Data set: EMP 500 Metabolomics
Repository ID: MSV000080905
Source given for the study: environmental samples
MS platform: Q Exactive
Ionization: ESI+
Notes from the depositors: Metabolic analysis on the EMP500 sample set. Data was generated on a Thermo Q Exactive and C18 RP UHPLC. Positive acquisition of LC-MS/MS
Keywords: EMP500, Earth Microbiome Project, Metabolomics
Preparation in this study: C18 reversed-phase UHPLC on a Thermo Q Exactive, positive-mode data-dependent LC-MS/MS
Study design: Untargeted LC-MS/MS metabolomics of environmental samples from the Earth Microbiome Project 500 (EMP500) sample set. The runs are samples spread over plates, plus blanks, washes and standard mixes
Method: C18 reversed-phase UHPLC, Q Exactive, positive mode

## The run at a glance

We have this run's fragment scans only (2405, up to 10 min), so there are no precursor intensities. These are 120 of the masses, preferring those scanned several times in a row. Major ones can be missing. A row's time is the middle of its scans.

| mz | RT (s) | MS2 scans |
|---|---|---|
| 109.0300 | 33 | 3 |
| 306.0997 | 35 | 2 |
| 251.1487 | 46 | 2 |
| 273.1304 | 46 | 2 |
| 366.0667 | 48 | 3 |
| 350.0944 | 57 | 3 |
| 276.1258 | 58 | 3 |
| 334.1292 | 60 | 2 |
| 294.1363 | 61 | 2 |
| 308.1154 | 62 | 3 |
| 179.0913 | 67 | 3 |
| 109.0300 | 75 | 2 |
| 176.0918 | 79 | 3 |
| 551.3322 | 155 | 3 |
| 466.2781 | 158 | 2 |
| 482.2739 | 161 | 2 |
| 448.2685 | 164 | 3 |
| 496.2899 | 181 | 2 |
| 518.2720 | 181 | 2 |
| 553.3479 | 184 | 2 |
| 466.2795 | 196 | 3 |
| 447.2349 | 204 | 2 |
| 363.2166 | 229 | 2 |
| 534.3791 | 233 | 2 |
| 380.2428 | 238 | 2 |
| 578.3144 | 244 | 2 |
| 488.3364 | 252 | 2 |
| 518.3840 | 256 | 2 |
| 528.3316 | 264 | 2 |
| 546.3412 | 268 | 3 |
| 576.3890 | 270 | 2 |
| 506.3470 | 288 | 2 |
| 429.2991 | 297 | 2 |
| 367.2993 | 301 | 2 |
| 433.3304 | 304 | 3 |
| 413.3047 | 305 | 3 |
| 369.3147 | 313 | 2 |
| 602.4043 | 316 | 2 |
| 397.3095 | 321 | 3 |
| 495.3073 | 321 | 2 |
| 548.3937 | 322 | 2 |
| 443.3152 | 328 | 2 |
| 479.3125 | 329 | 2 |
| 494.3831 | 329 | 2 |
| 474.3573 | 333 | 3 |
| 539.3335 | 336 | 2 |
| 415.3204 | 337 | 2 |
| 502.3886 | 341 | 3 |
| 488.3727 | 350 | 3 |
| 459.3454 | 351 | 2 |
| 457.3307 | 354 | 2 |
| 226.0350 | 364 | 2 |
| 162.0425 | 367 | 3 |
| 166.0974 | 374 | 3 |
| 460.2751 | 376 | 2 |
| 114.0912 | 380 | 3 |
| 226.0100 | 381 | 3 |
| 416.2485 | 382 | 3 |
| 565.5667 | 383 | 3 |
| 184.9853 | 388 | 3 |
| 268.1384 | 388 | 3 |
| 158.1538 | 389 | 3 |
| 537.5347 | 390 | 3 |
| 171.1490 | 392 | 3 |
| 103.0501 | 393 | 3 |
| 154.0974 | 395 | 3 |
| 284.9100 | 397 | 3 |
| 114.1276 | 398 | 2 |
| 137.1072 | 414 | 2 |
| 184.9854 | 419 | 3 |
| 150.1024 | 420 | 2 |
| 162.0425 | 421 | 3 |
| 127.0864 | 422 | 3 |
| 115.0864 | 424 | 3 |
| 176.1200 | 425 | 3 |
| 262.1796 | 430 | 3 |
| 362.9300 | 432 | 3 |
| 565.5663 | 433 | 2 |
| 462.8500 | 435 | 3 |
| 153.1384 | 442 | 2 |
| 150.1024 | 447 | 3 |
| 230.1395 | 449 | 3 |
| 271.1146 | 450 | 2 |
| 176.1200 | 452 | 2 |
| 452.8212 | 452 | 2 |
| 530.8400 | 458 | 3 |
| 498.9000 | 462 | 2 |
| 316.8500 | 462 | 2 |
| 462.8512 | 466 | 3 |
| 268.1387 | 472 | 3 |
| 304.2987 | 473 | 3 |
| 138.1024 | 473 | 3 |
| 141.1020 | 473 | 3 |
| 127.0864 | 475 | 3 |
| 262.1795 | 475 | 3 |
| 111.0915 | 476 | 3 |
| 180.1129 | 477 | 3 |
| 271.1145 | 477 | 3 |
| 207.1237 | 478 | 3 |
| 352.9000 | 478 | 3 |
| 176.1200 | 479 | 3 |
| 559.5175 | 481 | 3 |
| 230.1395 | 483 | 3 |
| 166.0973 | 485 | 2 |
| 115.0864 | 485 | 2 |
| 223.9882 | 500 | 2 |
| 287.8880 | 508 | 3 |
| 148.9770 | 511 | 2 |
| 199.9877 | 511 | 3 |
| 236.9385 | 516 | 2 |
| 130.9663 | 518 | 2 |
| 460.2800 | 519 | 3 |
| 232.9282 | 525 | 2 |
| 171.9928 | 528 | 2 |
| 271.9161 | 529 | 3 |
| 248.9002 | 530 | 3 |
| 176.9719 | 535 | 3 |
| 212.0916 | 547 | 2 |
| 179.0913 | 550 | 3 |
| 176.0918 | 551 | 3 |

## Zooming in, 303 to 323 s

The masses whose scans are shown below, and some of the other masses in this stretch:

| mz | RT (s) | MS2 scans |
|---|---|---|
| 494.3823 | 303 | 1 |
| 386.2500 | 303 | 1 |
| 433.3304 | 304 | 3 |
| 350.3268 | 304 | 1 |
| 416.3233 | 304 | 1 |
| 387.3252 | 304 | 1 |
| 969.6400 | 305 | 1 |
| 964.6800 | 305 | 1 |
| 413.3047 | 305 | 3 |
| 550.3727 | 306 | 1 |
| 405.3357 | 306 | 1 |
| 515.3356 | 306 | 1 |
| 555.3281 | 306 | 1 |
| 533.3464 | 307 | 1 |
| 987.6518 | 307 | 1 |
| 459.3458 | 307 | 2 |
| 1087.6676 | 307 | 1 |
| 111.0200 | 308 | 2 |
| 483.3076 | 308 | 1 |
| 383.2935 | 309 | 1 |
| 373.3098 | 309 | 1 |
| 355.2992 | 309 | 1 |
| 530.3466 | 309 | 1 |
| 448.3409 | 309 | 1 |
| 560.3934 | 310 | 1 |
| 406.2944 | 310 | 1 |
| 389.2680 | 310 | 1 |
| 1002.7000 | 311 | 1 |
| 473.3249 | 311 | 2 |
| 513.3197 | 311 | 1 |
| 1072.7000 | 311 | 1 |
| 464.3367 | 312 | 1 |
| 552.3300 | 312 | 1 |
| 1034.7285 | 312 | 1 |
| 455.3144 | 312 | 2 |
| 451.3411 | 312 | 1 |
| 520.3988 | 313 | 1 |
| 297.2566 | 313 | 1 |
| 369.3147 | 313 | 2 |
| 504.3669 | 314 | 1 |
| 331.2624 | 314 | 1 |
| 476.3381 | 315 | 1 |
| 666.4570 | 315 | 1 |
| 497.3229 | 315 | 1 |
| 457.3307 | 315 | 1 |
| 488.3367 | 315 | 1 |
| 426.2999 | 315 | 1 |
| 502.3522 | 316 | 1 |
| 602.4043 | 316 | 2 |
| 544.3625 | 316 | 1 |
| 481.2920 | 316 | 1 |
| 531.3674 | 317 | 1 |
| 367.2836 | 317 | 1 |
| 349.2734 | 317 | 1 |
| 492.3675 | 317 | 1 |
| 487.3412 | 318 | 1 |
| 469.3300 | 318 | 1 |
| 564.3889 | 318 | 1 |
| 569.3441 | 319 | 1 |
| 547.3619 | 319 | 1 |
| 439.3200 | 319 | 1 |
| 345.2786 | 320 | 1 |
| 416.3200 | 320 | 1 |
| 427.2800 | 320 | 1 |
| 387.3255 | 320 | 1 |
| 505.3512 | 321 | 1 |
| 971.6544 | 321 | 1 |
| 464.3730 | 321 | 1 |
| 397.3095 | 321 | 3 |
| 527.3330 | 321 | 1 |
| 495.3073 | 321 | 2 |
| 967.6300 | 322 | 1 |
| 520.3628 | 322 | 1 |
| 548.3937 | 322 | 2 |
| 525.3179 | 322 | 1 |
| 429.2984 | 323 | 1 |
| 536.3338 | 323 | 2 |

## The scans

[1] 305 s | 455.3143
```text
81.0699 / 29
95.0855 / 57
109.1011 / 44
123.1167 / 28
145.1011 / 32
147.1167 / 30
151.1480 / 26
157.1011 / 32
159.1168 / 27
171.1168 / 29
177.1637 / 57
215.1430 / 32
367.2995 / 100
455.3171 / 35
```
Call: Composition C27H44NaO4+; not identified further. Another ion of the same compound would help confirm this.
Peak assignments: m/z 455.3171 C27H44NaO4+ (precursor); m/z 367.2995 C26H39O+; m/z 215.1430 C15H19O+; m/z 177.1637 C13H21+; m/z 171.1168 C13H15+; m/z 159.1168 C12H15+; m/z 157.1011 C12H13+; m/z 151.1480 C11H19+; m/z 147.1167 C11H15+; m/z 145.1011 C11H13+; m/z 123.1167 C9H15+; m/z 109.1011 C8H13+; m/z 95.0855 C7H11+; m/z 81.0699 C6H9+

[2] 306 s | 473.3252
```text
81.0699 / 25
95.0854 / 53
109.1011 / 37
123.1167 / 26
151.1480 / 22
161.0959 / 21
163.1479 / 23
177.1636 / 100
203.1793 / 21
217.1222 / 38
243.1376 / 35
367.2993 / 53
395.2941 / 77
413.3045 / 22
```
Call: Best ion formula, uncertain: C29H45O5+.
Peak assignments: m/z 413.3045 C27H41O3+ loss of C2H4O2; m/z 395.2941 C27H39O2+ loss of C2H6O3; m/z 367.2993 C26H39O+; m/z 243.1376 C16H19O2+; m/z 217.1222 C14H17O2+; m/z 203.1793 C15H23+; m/z 177.1636 C13H21+; m/z 163.1479 C12H19+; m/z 161.0959 C11H13O+; m/z 151.1480 C11H19+; m/z 123.1167 C9H15+; m/z 109.1011 C8H13+; m/z 95.0854 C7H11+; m/z 81.0699 C6H9+

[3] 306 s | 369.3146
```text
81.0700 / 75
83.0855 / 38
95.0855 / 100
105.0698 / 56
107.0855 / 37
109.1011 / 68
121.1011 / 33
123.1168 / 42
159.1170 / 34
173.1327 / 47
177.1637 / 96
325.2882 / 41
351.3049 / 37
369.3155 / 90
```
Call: Composition C26H41O+; not identified further.
Peak assignments: m/z 369.3155 C26H41O+ (precursor); m/z 351.3049 C26H39+ loss of H2O; m/z 325.2882 C24H37+ loss of C2H4O; m/z 177.1637 C13H21+; m/z 173.1327 C13H17+; m/z 159.1170 C12H15+; m/z 123.1168 C9H15+; m/z 121.1011 C9H13+; m/z 109.1011 C8H13+; m/z 107.0855 C8H11+; m/z 105.0698 C8H9+; m/z 95.0855 C7H11+; m/z 83.0855 C6H11+; m/z 81.0700 C6H9+

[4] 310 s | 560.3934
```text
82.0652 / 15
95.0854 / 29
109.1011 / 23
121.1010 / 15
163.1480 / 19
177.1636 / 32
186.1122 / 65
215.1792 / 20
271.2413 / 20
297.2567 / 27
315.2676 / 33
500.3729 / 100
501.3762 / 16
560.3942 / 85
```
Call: C33H54NO6+; most likely C33H53NO6 as [M+H]+. No structure assigned.
Peak assignments: m/z 560.3942 C33H54NO6+ (precursor); m/z 500.3729 C31H50NO4+ loss of C2H4O2; m/z 315.2676 C22H35O+; m/z 297.2567 C22H33+; m/z 271.2413 C20H31+; m/z 215.1792 C16H23+; m/z 186.1122 C9H16NO3+; m/z 177.1636 C13H21+; m/z 163.1480 C12H19+; m/z 121.1010 C9H13+; m/z 109.1011 C8H13+; m/z 95.0854 C7H11+; m/z 82.0652 C5H8N+

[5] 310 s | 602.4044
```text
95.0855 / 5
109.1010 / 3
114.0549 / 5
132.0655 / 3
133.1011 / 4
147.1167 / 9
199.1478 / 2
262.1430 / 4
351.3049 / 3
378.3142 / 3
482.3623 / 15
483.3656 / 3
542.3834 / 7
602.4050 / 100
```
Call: C35H56NO7+; most likely C35H55NO7 as [M+H]+. No structure assigned.
Peak assignments: m/z 602.4050 C35H56NO7+ (precursor); m/z 542.3834 C33H52NO5+ loss of C2H4O2; m/z 482.3623 C31H48NO3+; m/z 378.3142 C27H40N+; m/z 351.3049 C26H39+; m/z 262.1430 C15H20NO3+; m/z 199.1478 C15H19+; m/z 147.1167 C11H15+; m/z 133.1011 C10H13+; m/z 132.0655 C5H10NO3+; m/z 114.0549 C5H8NO2+; m/z 109.1010 C8H13+; m/z 95.0855 C7H11+

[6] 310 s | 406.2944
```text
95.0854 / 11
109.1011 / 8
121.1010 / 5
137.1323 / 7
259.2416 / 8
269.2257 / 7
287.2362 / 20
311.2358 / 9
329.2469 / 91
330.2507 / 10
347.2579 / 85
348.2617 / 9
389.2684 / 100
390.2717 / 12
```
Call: Composition C24H40NO4+; not identified further.
Peak assignments: m/z 389.2684 C24H37O4+ loss of NH3; m/z 347.2579 C22H35O3+ loss of C2H5NO; m/z 329.2469 C22H33O2+ loss of C2H7NO2; m/z 311.2358 C22H31O+; m/z 287.2362 C20H31O+; m/z 269.2257 C20H29+; m/z 259.2416 C19H31+; m/z 137.1323 C10H17+; m/z 121.1010 C9H13+; m/z 109.1011 C8H13+; m/z 95.0854 C7H11+

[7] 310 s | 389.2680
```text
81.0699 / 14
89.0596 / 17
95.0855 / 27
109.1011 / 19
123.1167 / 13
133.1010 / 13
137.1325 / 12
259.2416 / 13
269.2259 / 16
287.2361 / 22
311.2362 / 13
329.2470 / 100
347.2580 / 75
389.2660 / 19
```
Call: Composition C24H37O4+; not identified further.
Peak assignments: m/z 389.2660 C24H37O4+ (precursor); m/z 347.2580 C22H35O3+ loss of C2H2O; m/z 329.2470 C22H33O2+ loss of C2H4O2; m/z 311.2362 C22H31O+ loss of C2H6O3; m/z 287.2361 C20H31O+; m/z 269.2259 C20H29+; m/z 259.2416 C19H31+; m/z 137.1325 C10H17+; m/z 133.1010 C10H13+; m/z 123.1167 C9H15+; m/z 109.1011 C8H13+; m/z 95.0855 C7H11+; m/z 81.0699 C6H9+

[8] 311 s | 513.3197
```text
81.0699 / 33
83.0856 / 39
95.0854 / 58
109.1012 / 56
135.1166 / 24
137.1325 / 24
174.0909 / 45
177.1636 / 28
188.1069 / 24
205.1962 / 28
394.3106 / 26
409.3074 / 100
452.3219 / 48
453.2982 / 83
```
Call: C29H46NaO6+; most likely C29H46O6 as [M+Na]+. No structure assigned. A better scan would help confirm this.
Peak assignments: m/z 453.2982 C27H42NaO4+ loss of C2H4O2; m/z 409.3074 C26H42NaO2+; m/z 177.1636 C13H21+; m/z 137.1325 C10H17+; m/z 135.1166 C10H15+; m/z 109.1012 C8H13+; m/z 95.0854 C7H11+; m/z 83.0856 C6H11+; m/z 81.0699 C6H9+

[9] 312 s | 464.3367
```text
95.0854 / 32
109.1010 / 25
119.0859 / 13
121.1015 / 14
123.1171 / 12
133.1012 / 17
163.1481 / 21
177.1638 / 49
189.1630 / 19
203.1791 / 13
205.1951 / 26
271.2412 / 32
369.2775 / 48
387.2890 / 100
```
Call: C27H46NO5+; most likely C27H42O5 as [M+NH4]+. No structure assigned. Class: Prenol lipids.
Peak assignments: m/z 387.2890 C25H39O3+ loss of C2H7NO2; m/z 369.2775 C25H37O2+; m/z 271.2412 C20H31+; m/z 205.1951 C15H25+; m/z 203.1791 C15H23+; m/z 189.1630 C14H21+; m/z 177.1638 C13H21+; m/z 163.1481 C12H19+; m/z 133.1012 C10H13+; m/z 123.1171 C9H15+; m/z 121.1015 C9H13+; m/z 119.0859 C9H11+; m/z 109.1010 C8H13+; m/z 95.0854 C7H11+

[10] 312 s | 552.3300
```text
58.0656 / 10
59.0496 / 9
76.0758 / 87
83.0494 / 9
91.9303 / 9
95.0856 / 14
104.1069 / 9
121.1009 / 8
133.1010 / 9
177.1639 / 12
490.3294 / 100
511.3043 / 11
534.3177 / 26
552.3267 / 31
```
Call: C31H47NNaO6+; most likely C31H47NO6 as [M+Na]+. No structure assigned. Another ion of the same compound would help confirm this.
Peak assignments: m/z 552.3267 C31H47NNaO6+ (precursor); m/z 534.3177 C31H45NNaO5+ loss of H2O; m/z 490.3294 C30H45NNaO3+ loss of CH2O3; m/z 177.1639 C13H21+; m/z 133.1010 C10H13+; m/z 121.1009 C9H13+; m/z 104.1069 C5H14NO+; m/z 95.0856 C7H11+; m/z 83.0494 C5H7O+; m/z 76.0758 C3H10NO+; m/z 59.0496 C3H7O+; m/z 58.0656 C3H8N+

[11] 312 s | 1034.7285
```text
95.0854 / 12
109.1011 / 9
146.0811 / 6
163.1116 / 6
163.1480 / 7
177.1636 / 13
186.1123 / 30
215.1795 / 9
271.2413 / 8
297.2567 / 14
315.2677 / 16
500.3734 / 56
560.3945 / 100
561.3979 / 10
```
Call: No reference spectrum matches. No formula scored well. Fragments with one fitting formula: 163.1480 C12H19+, 146.0811 C6H12NO3+, 109.1011 C8H13+, 95.0854 C7H11+.

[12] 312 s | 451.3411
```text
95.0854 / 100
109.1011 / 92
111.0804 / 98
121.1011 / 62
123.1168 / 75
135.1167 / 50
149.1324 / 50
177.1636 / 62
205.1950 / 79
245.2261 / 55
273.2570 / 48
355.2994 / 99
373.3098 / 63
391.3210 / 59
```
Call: Composition C27H47O5+; not identified further.
Peak assignments: m/z 391.3210 C25H43O3+ loss of C2H4O2; m/z 373.3098 C25H41O2+ loss of C2H6O3; m/z 355.2994 C25H39O+; m/z 273.2570 C20H33+; m/z 245.2261 C18H29+; m/z 205.1950 C15H25+; m/z 177.1636 C13H21+; m/z 149.1324 C11H17+; m/z 135.1167 C10H15+; m/z 123.1168 C9H15+; m/z 121.1011 C9H13+; m/z 111.0804 C7H11O+; m/z 109.1011 C8H13+; m/z 95.0854 C7H11+

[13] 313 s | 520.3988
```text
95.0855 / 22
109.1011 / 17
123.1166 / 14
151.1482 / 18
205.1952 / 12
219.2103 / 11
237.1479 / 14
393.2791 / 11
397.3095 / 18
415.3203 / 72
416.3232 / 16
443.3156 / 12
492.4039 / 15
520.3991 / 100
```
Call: Composition C31H54NO5+; not identified further.
Peak assignments: m/z 520.3991 C31H54NO5+ (precursor); m/z 492.4039 C30H54NO4+ loss of CO; m/z 443.3156 C28H43O4+; m/z 415.3203 C27H43O3+; m/z 237.1479 C14H21O3+; m/z 219.2103 C16H27+; m/z 205.1952 C15H25+; m/z 151.1482 C11H19+; m/z 123.1166 C9H15+; m/z 109.1011 C8H13+; m/z 95.0855 C7H11+

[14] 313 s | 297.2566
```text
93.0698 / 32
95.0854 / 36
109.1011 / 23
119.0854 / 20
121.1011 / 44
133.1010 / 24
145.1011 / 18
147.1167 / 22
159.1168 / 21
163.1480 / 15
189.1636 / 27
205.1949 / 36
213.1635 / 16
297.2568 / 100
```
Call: Composition C22H33+; not identified further.
Peak assignments: m/z 297.2568 C22H33+ (precursor); m/z 213.1635 C16H21+ loss of C6H12; m/z 205.1949 C15H25+ loss of C7H8; m/z 189.1636 C14H21+; m/z 163.1480 C12H19+; m/z 159.1168 C12H15+; m/z 147.1167 C11H15+; m/z 145.1011 C11H13+; m/z 133.1010 C10H13+; m/z 121.1011 C9H13+; m/z 119.0854 C9H11+; m/z 109.1011 C8H13+; m/z 95.0854 C7H11+; m/z 93.0698 C7H9+

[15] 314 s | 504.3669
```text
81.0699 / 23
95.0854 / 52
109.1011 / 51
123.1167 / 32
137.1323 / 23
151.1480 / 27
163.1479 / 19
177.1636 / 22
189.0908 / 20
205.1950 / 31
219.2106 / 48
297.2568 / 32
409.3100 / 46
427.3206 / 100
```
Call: C30H50NO5+; most likely C30H46O5 as [M+NH4]+. No structure assigned.
Peak assignments: m/z 427.3206 C28H43O3+ loss of C2H7NO2; m/z 409.3100 C28H41O2+; m/z 297.2568 C22H33+; m/z 219.2106 C16H27+; m/z 205.1950 C15H25+; m/z 189.0908 C12H13O2+; m/z 177.1636 C13H21+; m/z 163.1479 C12H19+; m/z 151.1480 C11H19+; m/z 137.1323 C10H17+; m/z 123.1167 C9H15+; m/z 109.1011 C8H13+; m/z 95.0854 C7H11+; m/z 81.0699 C6H9+

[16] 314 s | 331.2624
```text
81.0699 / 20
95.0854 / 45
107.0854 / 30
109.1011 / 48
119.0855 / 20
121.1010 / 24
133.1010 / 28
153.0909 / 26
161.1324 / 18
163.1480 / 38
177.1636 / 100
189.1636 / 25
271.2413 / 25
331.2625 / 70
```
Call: Composition C22H35O2+; not identified further.
Peak assignments: m/z 331.2625 C22H35O2+ (precursor); m/z 271.2413 C20H31+ loss of C2H4O2; m/z 189.1636 C14H21+; m/z 177.1636 C13H21+; m/z 163.1480 C12H19+; m/z 161.1324 C12H17+; m/z 153.0909 C9H13O2+; m/z 133.1010 C10H13+; m/z 121.1010 C9H13+; m/z 119.0855 C9H11+; m/z 109.1011 C8H13+; m/z 107.0854 C8H11+; m/z 95.0854 C7H11+; m/z 81.0699 C6H9+

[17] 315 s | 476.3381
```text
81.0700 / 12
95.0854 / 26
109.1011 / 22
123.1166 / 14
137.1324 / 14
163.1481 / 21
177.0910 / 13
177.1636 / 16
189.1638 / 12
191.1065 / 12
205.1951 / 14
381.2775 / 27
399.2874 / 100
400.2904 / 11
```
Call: C28H46NO5+; most likely C28H42O5 as [M+NH4]+. No structure assigned. Class: Prenol lipids.
Peak assignments: m/z 399.2874 C26H39O3+ loss of C2H7NO2; m/z 381.2775 C26H37O2+; m/z 205.1951 C15H25+; m/z 191.1065 C12H15O2+; m/z 189.1638 C14H21+; m/z 177.1636 C13H21+; m/z 177.0910 C11H13O2+; m/z 163.1481 C12H19+; m/z 137.1324 C10H17+; m/z 123.1166 C9H15+; m/z 109.1011 C8H13+; m/z 95.0854 C7H11+; m/z 81.0700 C6H9+

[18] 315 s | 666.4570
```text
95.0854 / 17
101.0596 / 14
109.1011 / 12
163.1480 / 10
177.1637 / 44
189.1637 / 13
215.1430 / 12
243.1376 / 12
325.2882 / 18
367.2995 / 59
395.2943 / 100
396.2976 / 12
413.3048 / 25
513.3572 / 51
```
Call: C37H64NO9+; most likely C37H60O9 as [M+NH4]+. No structure assigned.
Peak assignments: m/z 413.3048 C27H41O3+; m/z 367.2995 C26H39O+; m/z 325.2882 C24H37+; m/z 243.1376 C16H19O2+; m/z 215.1430 C15H19O+; m/z 189.1637 C14H21+; m/z 177.1637 C13H21+; m/z 163.1480 C12H19+; m/z 109.1011 C8H13+; m/z 101.0596 C5H9O2+; m/z 95.0854 C7H11+

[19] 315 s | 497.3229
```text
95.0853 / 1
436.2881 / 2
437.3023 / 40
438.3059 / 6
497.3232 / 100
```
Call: C29H46NaO5+; most likely C29H46O5 as [M+Na]+. No structure assigned.
Peak assignments: m/z 497.3232 C29H46NaO5+ (precursor); m/z 437.3023 C27H42NaO3+ loss of C2H4O2

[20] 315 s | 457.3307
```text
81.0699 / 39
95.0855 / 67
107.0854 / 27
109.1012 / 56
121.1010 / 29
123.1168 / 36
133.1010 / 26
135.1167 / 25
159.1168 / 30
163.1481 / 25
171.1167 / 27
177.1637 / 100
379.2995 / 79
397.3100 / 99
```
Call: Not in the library, but it fragments like 2a-Acetoxy-3,22-stictandione (CC(=O)OC1CC2(C)C(CCC3(C)C2CCC2C4(C)CCC(C)(C)C(=O)C4CCC23C)C(C)(C)C1=O) offset by -42.0470 = -C3H6. 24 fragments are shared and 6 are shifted. Likely C29H44O4, observed as [M+H]+. The formula is firmer than the structure.
Peak assignments: m/z 397.3100 C27H41O2+ loss of C2H4O2; m/z 379.2995 C27H39O+ loss of C2H6O3; m/z 177.1637 C13H21+; m/z 163.1481 C12H19+; m/z 159.1168 C12H15+; m/z 135.1167 C10H15+; m/z 133.1010 C10H13+; m/z 123.1168 C9H15+; m/z 121.1010 C9H13+; m/z 109.1012 C8H13+; m/z 107.0854 C8H11+; m/z 95.0855 C7H11+; m/z 81.0699 C6H9+

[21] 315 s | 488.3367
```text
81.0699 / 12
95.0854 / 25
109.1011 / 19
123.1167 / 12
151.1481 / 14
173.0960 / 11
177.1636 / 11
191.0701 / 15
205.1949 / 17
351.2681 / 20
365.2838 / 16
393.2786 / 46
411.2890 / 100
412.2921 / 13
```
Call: Composition C29H46NO5+; not identified further.
Peak assignments: m/z 411.2890 C27H39O3+ loss of C2H7NO2; m/z 393.2786 C27H37O2+; m/z 365.2838 C26H37O+; m/z 351.2681 C25H35O+; m/z 205.1949 C15H25+; m/z 191.0701 C11H11O3+; m/z 177.1636 C13H21+; m/z 173.0960 C12H13O+; m/z 151.1481 C11H19+; m/z 123.1167 C9H15+; m/z 109.1011 C8H13+; m/z 95.0854 C7H11+; m/z 81.0699 C6H9+

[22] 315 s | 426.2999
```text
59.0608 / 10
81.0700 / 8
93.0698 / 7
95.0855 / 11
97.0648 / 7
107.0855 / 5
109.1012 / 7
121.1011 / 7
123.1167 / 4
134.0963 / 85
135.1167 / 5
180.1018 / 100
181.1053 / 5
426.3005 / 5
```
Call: [M+H]+ of C27H39NO3; a weak lead is Spongidepsin, C#CCCCC1CC(C)CCC(C)CC(C)C(=O)N(C)C(Cc2ccccc2)C(=O)O1 or something close to it.
Peak assignments: m/z 426.3005 C27H40NO3+ (precursor); m/z 180.1018 C10H14NO2+; m/z 135.1167 C10H15+; m/z 134.0963 C9H12N+; m/z 121.1011 C9H13+; m/z 109.1012 C8H13+; m/z 107.0855 C8H11+; m/z 97.0648 C6H9O+; m/z 95.0855 C7H11+; m/z 93.0698 C7H9+; m/z 81.0700 C6H9+
Candidates for C27H39NO3 [M+H]+, with the chance of each: Spongidepsin, C#CCCCC1CC(C)CCC(C)CC(C)C(=O)N(C)C(Cc2ccccc2)C(=O)O1, p=26%; none of these, p=74%

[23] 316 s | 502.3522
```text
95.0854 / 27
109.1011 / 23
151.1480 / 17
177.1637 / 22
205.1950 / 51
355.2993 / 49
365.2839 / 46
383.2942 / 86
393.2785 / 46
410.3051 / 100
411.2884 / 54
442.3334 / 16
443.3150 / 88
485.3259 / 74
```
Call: Composition C30H48NO5+; not identified further.
Peak assignments: m/z 485.3259 C30H45O5+ loss of NH3; m/z 443.3150 C28H43O4+ loss of C2H5NO; m/z 442.3334 C28H44NO3+ loss of C2H4O2; m/z 411.2884 C27H39O3+ loss of C3H9NO2; m/z 410.3051 C27H40NO2+ loss of C3H8O3; m/z 393.2785 C27H37O2+; m/z 383.2942 C26H39O2+; m/z 365.2839 C26H37O+; m/z 355.2993 C25H39O+; m/z 205.1950 C15H25+; m/z 177.1637 C13H21+; m/z 151.1480 C11H19+; m/z 109.1011 C8H13+; m/z 95.0854 C7H11+

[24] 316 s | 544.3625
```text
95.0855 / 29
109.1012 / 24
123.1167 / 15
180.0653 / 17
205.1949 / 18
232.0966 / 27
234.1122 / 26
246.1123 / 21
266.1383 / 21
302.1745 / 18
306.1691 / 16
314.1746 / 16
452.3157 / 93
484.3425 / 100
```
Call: C32H50NO6+; most likely C32H49NO6 as [M+H]+. No structure assigned.
Peak assignments: m/z 484.3425 C30H46NO4+ loss of C2H4O2; m/z 452.3157 C29H42NO3+ loss of C3H8O3; m/z 314.1746 C19H24NO3+; m/z 306.1691 C17H24NO4+; m/z 302.1745 C18H24NO3+; m/z 266.1383 C14H20NO4+; m/z 246.1123 C14H16NO3+; m/z 234.1122 C13H16NO3+; m/z 232.0966 C13H14NO3+; m/z 205.1949 C15H25+; m/z 180.0653 C9H10NO3+; m/z 123.1167 C9H15+; m/z 109.1012 C8H13+; m/z 95.0855 C7H11+

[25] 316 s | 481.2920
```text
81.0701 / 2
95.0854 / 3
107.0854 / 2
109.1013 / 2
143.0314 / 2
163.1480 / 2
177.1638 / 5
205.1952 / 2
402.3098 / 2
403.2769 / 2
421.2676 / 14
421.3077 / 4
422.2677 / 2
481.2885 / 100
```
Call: Comes out with scan 17, and together they fit one molecule, C28H42O5, as [M+NH4]+ there and [M+Na]+ here. From this scan alone: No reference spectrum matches. No formula scored well. Fragments with one fitting formula: 163.1480 C12H19+, 109.1013 C8H13+, 107.0854 C8H11+, 95.0854 C7H11+, 81.0701 C6H9+.

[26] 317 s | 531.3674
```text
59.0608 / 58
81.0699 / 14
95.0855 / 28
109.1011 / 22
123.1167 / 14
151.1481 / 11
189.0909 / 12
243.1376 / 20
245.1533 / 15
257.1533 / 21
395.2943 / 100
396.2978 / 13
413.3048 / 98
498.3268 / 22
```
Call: [M+H]+ of C32H50O6; a weak lead is Phyllactone A, CCC(O)CC(=O)OC1CC2C3(C)CCCC(C)(CC)C3CCC2(C)C2CC(O)C3=C(C(=O)OC3C)C12C or something close to it.
Peak assignments: m/z 413.3048 C27H41O3+; m/z 395.2943 C27H39O2+; m/z 257.1533 C17H21O2+; m/z 245.1533 C16H21O2+; m/z 243.1376 C16H19O2+; m/z 189.0909 C12H13O2+; m/z 151.1481 C11H19+; m/z 123.1167 C9H15+; m/z 109.1011 C8H13+; m/z 95.0855 C7H11+; m/z 81.0699 C6H9+
Candidates for C32H50O6 [M+H]+, with the chance of each: Phyllactone A, CCC(O)CC(=O)OC1CC2C3(C)CCCC(C)(CC)C3CCC2(C)C2CC(O)C3=C(C(=O)OC3C)C12C, p=18%; none of these, p=82%

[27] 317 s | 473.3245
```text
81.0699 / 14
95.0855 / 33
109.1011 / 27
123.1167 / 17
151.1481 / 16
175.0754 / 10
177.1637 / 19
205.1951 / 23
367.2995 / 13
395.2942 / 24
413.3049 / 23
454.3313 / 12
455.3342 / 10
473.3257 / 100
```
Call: Best ion formula, uncertain: C29H45O5+.
Peak assignments: m/z 473.3257 C29H45O5+ (precursor); m/z 413.3049 C27H41O3+ loss of C2H4O2; m/z 395.2942 C27H39O2+ loss of C2H6O3; m/z 367.2995 C26H39O+; m/z 205.1951 C15H25+; m/z 177.1637 C13H21+; m/z 175.0754 C11H11O2+; m/z 151.1481 C11H19+; m/z 123.1167 C9H15+; m/z 109.1011 C8H13+; m/z 95.0855 C7H11+; m/z 81.0699 C6H9+

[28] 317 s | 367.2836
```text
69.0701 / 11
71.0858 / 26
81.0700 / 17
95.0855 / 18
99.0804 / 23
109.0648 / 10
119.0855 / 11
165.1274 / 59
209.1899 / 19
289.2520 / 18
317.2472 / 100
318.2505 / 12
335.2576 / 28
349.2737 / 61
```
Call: Composition C22H39O4+; not identified further.
Peak assignments: m/z 349.2737 C22H37O3+ loss of H2O; m/z 335.2576 C21H35O3+ loss of CH4O; m/z 317.2472 C21H33O2+; m/z 289.2520 C20H33O+ loss of C2H6O3; m/z 209.1899 C14H25O+; m/z 165.1274 C11H17O+; m/z 119.0855 C9H11+; m/z 109.0648 C7H9O+; m/z 99.0804 C6H11O+; m/z 95.0855 C7H11+; m/z 81.0700 C6H9+; m/z 71.0858 C5H11+; m/z 69.0701 C5H9+

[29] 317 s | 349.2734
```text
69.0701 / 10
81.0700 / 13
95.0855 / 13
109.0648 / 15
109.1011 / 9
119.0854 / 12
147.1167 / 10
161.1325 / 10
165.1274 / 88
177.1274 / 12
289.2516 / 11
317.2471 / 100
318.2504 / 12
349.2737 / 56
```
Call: Composition C22H37O3+; not identified further.
Peak assignments: m/z 349.2737 C22H37O3+ (precursor); m/z 317.2471 C21H33O2+ loss of CH4O; m/z 289.2516 C20H33O+ loss of C2H4O2; m/z 177.1274 C12H17O+; m/z 165.1274 C11H17O+; m/z 161.1325 C12H17+; m/z 147.1167 C11H15+; m/z 119.0854 C9H11+; m/z 109.1011 C8H13+; m/z 109.0648 C7H9O+; m/z 95.0855 C7H11+; m/z 81.0700 C6H9+; m/z 69.0701 C5H9+

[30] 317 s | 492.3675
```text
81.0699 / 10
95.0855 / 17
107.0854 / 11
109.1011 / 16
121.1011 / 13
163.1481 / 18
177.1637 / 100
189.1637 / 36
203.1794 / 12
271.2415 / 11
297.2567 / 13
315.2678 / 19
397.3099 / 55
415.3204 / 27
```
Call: Comes out with scan 19, and together they fit one molecule, C29H46O5, as [M+Na]+ there and [M+NH4]+ here. That would make the ion C29H50NO5+.
Peak assignments: m/z 415.3204 C27H43O3+ loss of C2H7NO2; m/z 397.3099 C27H41O2+; m/z 315.2678 C22H35O+; m/z 297.2567 C22H33+; m/z 271.2415 C20H31+; m/z 203.1794 C15H23+; m/z 189.1637 C14H21+; m/z 177.1637 C13H21+; m/z 163.1481 C12H19+; m/z 121.1011 C9H13+; m/z 109.1011 C8H13+; m/z 107.0854 C8H11+; m/z 95.0855 C7H11+; m/z 81.0699 C6H9+

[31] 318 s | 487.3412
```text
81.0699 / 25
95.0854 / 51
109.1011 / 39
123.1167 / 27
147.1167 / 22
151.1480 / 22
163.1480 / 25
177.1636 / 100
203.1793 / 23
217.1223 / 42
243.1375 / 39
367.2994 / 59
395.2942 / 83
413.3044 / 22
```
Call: Comes out with scan 15, and the two masses fit one molecule, C30H46O5, as [M+NH4]+ there and [M+H]+ here. That would make the ion C30H47O5+.
Peak assignments: m/z 413.3044 C27H41O3+ loss of C3H6O2; m/z 395.2942 C27H39O2+ loss of C3H8O3; m/z 367.2994 C26H39O+; m/z 243.1375 C16H19O2+; m/z 217.1223 C14H17O2+; m/z 203.1793 C15H23+; m/z 177.1636 C13H21+; m/z 163.1480 C12H19+; m/z 151.1480 C11H19+; m/z 147.1167 C11H15+; m/z 123.1167 C9H15+; m/z 109.1011 C8H13+; m/z 95.0854 C7H11+; m/z 81.0699 C6H9+

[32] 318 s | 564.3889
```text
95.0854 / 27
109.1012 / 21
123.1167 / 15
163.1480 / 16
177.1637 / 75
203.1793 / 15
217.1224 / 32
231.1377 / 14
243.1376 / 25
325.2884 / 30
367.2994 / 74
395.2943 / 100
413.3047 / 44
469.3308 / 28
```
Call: C32H54NO7+; most likely C32H50O7 as [M+NH4]+. No structure assigned.
Peak assignments: m/z 469.3308 C30H45O4+; m/z 413.3047 C27H41O3+; m/z 367.2994 C26H39O+; m/z 325.2884 C24H37+; m/z 243.1376 C16H19O2+; m/z 231.1377 C15H19O2+; m/z 217.1224 C14H17O2+; m/z 203.1793 C15H23+; m/z 177.1637 C13H21+; m/z 163.1480 C12H19+; m/z 123.1167 C9H15+; m/z 109.1012 C8H13+; m/z 95.0854 C7H11+

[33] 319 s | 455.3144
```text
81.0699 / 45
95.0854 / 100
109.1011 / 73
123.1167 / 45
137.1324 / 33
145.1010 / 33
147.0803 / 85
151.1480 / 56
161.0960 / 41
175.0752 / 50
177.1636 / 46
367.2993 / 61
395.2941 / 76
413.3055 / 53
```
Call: Composition C29H43O4+; not identified further.
Peak assignments: m/z 413.3055 C27H41O3+ loss of C2H2O; m/z 395.2941 C27H39O2+ loss of C2H4O2; m/z 367.2993 C26H39O+ loss of C3H4O3; m/z 177.1636 C13H21+; m/z 175.0752 C11H11O2+; m/z 161.0960 C11H13O+; m/z 151.1480 C11H19+; m/z 147.0803 C10H11O+; m/z 145.1010 C11H13+; m/z 137.1324 C10H17+; m/z 123.1167 C9H15+; m/z 109.1011 C8H13+; m/z 95.0854 C7H11+; m/z 81.0699 C6H9+

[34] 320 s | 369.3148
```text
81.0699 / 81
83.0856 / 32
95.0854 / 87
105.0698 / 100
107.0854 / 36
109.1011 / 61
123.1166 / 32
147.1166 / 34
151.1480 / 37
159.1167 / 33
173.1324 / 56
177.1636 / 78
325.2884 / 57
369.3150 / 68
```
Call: Composition C26H41O+; not identified further.
Peak assignments: m/z 369.3150 C26H41O+ (precursor); m/z 325.2884 C24H37+ loss of C2H4O; m/z 177.1636 C13H21+; m/z 173.1324 C13H17+; m/z 159.1167 C12H15+; m/z 151.1480 C11H19+; m/z 147.1166 C11H15+; m/z 123.1166 C9H15+; m/z 109.1011 C8H13+; m/z 107.0854 C8H11+; m/z 105.0698 C8H9+; m/z 95.0854 C7H11+; m/z 83.0856 C6H11+; m/z 81.0699 C6H9+

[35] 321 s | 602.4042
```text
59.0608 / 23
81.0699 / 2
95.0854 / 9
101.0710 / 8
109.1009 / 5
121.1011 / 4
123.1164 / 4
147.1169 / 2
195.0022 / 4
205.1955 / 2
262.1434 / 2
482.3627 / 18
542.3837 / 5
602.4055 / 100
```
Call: C35H56NO7+; most likely C35H55NO7 as [M+H]+. No structure assigned.
Peak assignments: m/z 602.4055 C35H56NO7+ (precursor); m/z 542.3837 C33H52NO5+ loss of C2H4O2; m/z 482.3627 C31H48NO3+; m/z 262.1434 C15H20NO3+; m/z 205.1955 C15H25+; m/z 147.1169 C11H15+; m/z 123.1164 C9H15+; m/z 121.1011 C9H13+; m/z 109.1009 C8H13+; m/z 95.0854 C7H11+; m/z 81.0699 C6H9+

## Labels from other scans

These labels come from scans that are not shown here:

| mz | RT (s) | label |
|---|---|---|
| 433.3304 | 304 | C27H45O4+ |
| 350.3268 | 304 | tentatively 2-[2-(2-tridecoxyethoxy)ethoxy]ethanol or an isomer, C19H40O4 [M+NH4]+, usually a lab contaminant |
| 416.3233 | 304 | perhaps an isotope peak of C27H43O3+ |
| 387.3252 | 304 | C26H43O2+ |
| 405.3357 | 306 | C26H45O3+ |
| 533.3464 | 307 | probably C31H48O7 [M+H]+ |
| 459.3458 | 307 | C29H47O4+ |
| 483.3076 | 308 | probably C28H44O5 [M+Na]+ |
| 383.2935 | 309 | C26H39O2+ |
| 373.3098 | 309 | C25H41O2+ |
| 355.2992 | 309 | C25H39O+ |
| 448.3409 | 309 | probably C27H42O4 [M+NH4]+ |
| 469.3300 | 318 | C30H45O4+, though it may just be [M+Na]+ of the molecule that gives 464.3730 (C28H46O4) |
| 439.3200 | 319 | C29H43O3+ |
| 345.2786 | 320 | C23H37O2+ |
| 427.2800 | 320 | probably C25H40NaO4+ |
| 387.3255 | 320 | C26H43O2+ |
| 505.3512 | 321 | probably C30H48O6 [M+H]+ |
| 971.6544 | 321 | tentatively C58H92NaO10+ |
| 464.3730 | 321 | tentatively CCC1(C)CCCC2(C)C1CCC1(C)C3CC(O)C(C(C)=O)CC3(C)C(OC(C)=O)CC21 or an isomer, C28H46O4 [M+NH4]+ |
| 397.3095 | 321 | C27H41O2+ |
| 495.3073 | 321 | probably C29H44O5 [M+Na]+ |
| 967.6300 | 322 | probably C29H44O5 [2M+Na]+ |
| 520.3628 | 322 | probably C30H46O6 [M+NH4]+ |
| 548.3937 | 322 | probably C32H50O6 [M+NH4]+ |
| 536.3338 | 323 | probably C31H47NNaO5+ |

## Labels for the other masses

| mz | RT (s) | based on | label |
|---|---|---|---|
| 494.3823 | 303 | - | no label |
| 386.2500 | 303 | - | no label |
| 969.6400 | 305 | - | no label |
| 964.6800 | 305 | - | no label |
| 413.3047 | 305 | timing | probably [M+H-H2O]+ of the molecule that gives 448.3409 (C27H42O4) |
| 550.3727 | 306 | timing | probably [M+NH4]+ of the molecule that gives 533.3464 (C31H48O7) |
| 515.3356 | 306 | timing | probably [M+H-H2O]+ of the molecule that gives 533.3464 (C31H48O7) |
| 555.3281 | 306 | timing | probably [M+Na]+ of the molecule that gives 533.3464 (C31H48O7) |
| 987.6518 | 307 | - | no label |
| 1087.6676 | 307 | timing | probably [2M+Na]+ of the molecule that gives 533.3464 (C31H48O7) |
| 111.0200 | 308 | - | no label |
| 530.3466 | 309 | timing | probably [M+H]+ of the molecule that gives 552.3300 (C31H47NO6) |
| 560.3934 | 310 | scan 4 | probably C33H53NO6 [M+H]+ |
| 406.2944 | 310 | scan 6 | C24H40NO4+ |
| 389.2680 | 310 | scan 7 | C24H37O4+ |
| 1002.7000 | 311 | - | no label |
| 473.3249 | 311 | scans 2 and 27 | tentatively C29H45O5+ |
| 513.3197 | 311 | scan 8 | probably C29H46O6 [M+Na]+ |
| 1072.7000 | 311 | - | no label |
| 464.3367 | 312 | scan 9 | probably C27H42O5 [M+NH4]+ |
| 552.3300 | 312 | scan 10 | probably C31H47NO6 [M+Na]+ |
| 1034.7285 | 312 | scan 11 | no label |
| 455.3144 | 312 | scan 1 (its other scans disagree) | probably C27H44NaO4+ |
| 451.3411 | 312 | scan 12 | C27H47O5+ |
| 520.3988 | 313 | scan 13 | C31H54NO5+ |
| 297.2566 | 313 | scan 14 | C22H33+ |
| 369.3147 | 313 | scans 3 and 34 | C26H41O+ |
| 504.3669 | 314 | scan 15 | probably C30H46O5 [M+NH4]+ |
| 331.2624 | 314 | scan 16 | C22H35O2+ |
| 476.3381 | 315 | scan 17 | probably C28H42O5 [M+NH4]+ |
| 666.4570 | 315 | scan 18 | probably C37H60O9 [M+NH4]+ |
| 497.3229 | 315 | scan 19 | probably C29H46O5 [M+Na]+ |
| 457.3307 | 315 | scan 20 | probably C29H44O4 [M+H]+ |
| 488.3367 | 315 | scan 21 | C29H46NO5+ |
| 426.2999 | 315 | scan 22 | tentatively Spongidepsin or an isomer, C27H39NO3 [M+H]+ |
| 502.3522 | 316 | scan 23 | C30H48NO5+ |
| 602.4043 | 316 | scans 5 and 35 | probably C35H55NO7 [M+H]+ |
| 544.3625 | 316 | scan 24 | probably C32H49NO6 [M+H]+ |
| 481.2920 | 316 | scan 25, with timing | probably [M+Na]+ of the molecule that gives 476.3381 (C28H42O5) |
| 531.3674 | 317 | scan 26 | tentatively Phyllactone A or an isomer, C32H50O6 [M+H]+ |
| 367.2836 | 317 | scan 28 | C22H39O4+ |
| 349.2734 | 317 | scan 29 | C22H37O3+ |
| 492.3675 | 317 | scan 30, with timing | probably [M+NH4]+ of the molecule that gives 497.3229 (C29H46O5) |
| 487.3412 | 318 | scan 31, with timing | probably [M+H]+ of the molecule that gives 504.3669 (C30H46O5) |
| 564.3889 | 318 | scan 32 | probably C32H50O7 [M+NH4]+ |
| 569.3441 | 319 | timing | probably [M+Na]+ of the molecule that gives 564.3889 (C32H50O7) |
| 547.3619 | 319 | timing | probably [M+H]+ of the molecule that gives 564.3889 (C32H50O7) |
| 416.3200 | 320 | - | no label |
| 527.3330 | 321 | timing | probably [M+Na]+ of the molecule that gives 505.3512 (C30H48O6) |
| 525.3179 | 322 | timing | probably [M+Na]+ of the molecule that gives 520.3628 (C30H46O6) |
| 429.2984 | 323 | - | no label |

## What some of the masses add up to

- At 307 s, 5 masses probably come from one molecule, C31H48O7: 533.3464 [M+H]+, 555.3281 [M+Na]+, 550.3727 [M+NH4]+, 515.3356 [M+H-H2O]+ and 1087.6676 [2M+Na]+.
- At 309 s, 2 masses probably come from one molecule, C27H42O4: 448.3409 [M+NH4]+ and 413.3047 [M+H-H2O]+.
- At 312 s, 2 masses probably come from one molecule, C31H47NO6: 552.3300 [M+Na]+ and 530.3466 [M+H]+.
- At 314 s, 2 masses probably come from one molecule, C30H46O5: 504.3669 [M+NH4]+ and 487.3412 [M+H]+.
- At 315 s, 2 masses probably come from one molecule, C28H42O5: 476.3381 [M+NH4]+ and 481.2920 [M+Na]+.
- At 315 s, 2 masses probably come from one molecule, C29H46O5: 497.3229 [M+Na]+ and 492.3675 [M+NH4]+.
- At 318 s, 3 masses probably come from one molecule, C32H50O7: 564.3889 [M+NH4]+, 547.3619 [M+H]+ and 569.3441 [M+Na]+.
- At 321 s, 2 masses probably come from one molecule, C30H48O6: 505.3512 [M+H]+ and 527.3330 [M+Na]+.
- At 322 s, 2 masses probably come from one molecule, C30H46O6: 520.3628 [M+NH4]+ and 525.3179 [M+Na]+.